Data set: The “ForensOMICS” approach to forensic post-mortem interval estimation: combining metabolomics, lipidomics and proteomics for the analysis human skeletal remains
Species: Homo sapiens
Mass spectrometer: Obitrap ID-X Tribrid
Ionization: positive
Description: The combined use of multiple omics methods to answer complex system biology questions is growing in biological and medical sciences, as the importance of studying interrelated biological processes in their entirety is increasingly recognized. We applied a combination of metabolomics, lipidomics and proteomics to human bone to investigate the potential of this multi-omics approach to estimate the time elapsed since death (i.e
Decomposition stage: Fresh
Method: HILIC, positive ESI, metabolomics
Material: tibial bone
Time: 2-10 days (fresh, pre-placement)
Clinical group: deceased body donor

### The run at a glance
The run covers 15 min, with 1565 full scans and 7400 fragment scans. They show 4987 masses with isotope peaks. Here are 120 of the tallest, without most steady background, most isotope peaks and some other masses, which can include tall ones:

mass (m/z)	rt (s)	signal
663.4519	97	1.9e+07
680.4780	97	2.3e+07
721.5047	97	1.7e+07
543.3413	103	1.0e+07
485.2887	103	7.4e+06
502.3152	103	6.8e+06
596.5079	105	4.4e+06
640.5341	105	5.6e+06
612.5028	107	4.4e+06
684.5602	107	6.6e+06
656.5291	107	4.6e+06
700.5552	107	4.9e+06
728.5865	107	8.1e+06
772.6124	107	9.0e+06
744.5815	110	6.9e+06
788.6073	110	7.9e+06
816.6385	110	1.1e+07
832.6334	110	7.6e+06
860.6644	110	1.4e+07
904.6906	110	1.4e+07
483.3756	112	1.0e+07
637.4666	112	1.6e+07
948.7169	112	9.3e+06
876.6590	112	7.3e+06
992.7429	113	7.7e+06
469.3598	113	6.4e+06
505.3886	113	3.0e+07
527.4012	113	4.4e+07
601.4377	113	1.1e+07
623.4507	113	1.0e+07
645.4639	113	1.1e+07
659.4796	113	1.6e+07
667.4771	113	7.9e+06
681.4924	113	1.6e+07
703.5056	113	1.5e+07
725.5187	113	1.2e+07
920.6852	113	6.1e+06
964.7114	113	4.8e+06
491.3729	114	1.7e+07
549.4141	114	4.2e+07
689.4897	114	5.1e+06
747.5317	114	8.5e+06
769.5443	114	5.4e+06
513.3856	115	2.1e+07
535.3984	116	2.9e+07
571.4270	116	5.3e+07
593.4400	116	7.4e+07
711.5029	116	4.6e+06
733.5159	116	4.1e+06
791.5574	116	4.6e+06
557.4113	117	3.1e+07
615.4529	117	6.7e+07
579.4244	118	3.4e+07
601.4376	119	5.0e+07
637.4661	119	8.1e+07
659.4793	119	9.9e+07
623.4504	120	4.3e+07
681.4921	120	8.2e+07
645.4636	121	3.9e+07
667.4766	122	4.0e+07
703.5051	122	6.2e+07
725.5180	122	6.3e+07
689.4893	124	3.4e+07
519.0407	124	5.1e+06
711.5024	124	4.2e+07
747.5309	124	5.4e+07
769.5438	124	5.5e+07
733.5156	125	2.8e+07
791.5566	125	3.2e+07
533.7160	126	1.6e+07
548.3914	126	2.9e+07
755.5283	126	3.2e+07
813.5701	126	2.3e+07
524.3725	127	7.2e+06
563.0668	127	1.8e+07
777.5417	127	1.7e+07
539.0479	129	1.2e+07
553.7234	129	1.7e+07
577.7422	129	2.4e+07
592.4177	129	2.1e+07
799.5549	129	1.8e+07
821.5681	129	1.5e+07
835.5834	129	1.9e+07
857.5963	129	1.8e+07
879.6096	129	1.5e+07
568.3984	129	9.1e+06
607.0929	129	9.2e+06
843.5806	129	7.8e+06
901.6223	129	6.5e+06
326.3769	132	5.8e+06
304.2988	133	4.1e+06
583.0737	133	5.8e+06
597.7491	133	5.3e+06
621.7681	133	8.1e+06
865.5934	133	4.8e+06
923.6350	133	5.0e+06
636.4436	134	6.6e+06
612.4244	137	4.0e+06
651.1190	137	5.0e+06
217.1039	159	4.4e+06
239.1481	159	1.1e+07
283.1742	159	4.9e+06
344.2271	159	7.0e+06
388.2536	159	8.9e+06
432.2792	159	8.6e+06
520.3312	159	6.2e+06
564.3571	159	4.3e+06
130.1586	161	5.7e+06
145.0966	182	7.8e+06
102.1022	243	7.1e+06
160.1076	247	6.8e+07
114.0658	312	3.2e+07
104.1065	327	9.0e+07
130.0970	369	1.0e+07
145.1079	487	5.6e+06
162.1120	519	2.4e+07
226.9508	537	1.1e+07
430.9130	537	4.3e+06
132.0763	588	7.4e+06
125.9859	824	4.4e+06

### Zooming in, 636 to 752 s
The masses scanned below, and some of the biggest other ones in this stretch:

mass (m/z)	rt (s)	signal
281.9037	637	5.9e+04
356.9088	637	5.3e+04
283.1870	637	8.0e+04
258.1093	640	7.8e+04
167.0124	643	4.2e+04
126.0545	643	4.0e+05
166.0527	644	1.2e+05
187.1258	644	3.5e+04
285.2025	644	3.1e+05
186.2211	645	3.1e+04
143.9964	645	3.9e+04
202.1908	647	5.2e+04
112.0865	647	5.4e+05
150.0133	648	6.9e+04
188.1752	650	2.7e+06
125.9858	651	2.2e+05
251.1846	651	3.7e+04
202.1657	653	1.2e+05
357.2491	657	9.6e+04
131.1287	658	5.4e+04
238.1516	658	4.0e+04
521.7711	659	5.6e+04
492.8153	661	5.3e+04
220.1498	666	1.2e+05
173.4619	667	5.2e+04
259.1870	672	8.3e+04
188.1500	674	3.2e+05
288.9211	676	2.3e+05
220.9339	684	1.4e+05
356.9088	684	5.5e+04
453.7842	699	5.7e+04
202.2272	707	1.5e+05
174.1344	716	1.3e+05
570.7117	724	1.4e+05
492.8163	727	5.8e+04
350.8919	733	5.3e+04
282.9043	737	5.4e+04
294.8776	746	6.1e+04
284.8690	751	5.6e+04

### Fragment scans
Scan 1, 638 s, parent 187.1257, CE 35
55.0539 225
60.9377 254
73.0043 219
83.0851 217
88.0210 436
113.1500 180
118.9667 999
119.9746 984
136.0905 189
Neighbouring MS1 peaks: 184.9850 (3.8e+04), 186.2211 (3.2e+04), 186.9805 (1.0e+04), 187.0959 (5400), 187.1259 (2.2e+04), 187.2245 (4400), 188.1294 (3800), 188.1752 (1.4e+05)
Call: The ion is C9H19N2S+. A better scan would help confirm this. Some main peaks are unassigned, so the spectrum may be mixed.

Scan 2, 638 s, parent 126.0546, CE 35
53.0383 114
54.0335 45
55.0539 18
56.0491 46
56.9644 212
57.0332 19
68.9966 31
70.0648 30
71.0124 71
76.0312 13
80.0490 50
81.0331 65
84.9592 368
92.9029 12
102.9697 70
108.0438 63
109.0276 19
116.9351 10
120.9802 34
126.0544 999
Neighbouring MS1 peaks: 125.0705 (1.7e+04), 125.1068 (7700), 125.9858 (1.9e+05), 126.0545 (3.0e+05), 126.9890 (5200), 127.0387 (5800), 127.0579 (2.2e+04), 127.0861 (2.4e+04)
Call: Likely formula C6H7NO2 ([M+H]+, ion C6H8NO2+).

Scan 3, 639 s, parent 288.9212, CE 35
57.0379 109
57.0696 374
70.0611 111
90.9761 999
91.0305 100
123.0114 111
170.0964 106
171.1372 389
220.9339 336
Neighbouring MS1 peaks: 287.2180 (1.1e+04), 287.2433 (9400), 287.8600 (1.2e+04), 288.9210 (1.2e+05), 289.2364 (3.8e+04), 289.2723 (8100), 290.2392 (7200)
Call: No annotation.

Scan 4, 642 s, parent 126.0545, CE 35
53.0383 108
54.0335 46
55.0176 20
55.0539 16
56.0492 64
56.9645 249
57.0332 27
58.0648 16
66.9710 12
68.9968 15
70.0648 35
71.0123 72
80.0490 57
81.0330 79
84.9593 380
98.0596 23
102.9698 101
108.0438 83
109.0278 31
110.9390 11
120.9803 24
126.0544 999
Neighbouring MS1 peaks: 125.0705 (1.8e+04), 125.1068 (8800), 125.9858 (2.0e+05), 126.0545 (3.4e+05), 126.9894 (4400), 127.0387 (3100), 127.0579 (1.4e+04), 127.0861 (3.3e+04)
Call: Likely formula C6H7NO2 ([M+H]+, ion C6H8NO2+).

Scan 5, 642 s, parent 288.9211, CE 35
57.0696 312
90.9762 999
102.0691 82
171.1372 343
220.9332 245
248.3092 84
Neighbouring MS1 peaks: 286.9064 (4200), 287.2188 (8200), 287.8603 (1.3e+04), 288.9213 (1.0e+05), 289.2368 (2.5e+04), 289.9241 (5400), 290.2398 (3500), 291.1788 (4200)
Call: Unassigned.

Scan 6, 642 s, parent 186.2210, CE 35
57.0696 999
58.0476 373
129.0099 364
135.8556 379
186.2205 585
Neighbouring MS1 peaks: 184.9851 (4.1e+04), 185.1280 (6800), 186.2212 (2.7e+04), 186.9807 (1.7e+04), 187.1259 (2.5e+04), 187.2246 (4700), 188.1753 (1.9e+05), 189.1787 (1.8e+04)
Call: The ion is C12H28N+.

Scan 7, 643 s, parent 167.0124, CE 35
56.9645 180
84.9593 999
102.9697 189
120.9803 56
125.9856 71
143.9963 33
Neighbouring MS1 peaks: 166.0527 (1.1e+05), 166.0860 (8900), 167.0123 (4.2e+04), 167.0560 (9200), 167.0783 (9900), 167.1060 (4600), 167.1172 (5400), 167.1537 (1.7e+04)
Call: Reads as inorganic or metal-containing ion. Estimated probability 0.80. The spectrum may be mixed.

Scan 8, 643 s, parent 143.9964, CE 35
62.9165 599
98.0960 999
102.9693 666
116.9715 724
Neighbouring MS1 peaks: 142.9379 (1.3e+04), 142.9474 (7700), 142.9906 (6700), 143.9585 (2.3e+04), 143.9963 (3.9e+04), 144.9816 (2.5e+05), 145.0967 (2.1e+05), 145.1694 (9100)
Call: Reads as inorganic or metal-containing ion. Estimated probability 0.65.

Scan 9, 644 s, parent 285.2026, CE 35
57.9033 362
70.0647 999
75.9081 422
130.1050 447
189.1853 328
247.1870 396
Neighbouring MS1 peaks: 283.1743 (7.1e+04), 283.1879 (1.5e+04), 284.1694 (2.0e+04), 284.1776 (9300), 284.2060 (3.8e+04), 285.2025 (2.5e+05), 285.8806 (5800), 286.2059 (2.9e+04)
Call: The ion is C12H25N6O2+. A better scan would help confirm this.

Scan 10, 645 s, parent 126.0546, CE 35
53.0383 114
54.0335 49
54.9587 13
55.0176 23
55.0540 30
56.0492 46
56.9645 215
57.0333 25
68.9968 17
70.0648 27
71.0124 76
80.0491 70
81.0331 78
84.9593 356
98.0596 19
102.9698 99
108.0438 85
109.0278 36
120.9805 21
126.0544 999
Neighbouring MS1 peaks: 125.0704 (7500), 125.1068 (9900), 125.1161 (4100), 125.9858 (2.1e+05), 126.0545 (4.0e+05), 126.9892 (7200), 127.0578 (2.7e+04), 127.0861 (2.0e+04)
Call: Likely formula C6H7NO2 ([M+H]+, ion C6H8NO2+).

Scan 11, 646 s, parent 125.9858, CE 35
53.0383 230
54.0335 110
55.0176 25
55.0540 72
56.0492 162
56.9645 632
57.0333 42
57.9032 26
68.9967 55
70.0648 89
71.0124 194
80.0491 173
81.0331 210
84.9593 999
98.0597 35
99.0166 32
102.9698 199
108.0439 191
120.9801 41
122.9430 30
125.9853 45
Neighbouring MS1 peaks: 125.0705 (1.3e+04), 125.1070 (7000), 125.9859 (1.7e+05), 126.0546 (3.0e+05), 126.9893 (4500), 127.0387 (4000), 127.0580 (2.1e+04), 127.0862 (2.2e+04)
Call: Unassigned. The spectrum may be mixed.

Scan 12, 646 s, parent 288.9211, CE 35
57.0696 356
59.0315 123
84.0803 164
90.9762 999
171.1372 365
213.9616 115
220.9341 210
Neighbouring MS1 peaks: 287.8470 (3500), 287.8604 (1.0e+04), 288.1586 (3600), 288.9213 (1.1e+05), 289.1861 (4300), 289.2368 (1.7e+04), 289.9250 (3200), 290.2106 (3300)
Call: Not annotated.

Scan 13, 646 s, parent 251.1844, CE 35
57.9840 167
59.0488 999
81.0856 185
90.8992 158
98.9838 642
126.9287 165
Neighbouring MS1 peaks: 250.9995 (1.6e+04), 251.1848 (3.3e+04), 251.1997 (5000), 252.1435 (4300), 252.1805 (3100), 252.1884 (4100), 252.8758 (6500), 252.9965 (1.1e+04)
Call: Best ion formula, uncertain: C12H27O5+. Some main peaks are unassigned, so the spectrum may be mixed.

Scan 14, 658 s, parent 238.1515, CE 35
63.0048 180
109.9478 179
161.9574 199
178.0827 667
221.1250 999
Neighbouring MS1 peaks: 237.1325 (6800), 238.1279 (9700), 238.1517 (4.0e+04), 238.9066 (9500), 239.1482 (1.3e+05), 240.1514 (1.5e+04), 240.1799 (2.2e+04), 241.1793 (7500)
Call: Mass differences fit NH3 to 221.1250. Formula candidates: C10H21N3NaO2+, score 0.28.

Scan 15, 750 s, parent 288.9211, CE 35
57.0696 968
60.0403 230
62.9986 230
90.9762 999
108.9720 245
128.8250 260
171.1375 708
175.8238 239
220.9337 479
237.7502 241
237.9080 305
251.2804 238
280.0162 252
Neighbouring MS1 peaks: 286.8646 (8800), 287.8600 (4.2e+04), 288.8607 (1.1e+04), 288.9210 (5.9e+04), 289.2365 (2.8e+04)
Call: No annotation.

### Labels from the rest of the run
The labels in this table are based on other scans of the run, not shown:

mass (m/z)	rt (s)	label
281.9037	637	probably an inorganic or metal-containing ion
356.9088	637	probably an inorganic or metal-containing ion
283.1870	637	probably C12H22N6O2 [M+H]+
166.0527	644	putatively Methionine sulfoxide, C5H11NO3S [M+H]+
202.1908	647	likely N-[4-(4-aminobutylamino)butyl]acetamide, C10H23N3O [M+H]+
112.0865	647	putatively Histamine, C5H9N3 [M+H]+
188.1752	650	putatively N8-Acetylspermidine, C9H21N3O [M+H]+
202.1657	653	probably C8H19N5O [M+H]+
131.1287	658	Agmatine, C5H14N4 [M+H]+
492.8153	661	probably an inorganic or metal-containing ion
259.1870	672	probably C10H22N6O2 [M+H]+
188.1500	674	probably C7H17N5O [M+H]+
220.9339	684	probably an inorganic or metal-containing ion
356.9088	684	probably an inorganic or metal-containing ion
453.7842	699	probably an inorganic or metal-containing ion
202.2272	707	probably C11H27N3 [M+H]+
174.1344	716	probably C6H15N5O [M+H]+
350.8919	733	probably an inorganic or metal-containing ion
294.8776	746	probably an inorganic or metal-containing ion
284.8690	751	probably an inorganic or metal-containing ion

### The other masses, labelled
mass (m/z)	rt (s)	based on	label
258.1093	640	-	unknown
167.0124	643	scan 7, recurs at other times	probably an inorganic or metal-containing ion (perhaps background, or a peak's tail)
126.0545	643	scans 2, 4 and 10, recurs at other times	probably C6H7NO2 [M+H]+ (perhaps background, or a peak's tail)
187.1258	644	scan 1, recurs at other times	probably C9H19N2S+ (the spectrum may be mixed) (perhaps background, or a peak's tail)
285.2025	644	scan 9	probably C12H25N6O2+
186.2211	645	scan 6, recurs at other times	probably C12H28N+ (perhaps background, or a peak's tail)
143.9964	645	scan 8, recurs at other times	probably an inorganic or metal-containing ion (perhaps background, or a peak's tail)
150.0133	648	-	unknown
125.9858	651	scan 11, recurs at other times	unknown (perhaps background, or a peak's tail)
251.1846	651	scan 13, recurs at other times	tentatively C12H27O5+ (the spectrum may be mixed) (perhaps background, or a peak's tail)
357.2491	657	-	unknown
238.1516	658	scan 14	unknown
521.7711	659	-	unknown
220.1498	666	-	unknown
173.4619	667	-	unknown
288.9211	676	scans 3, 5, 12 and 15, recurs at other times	unknown (perhaps background, or a peak's tail)
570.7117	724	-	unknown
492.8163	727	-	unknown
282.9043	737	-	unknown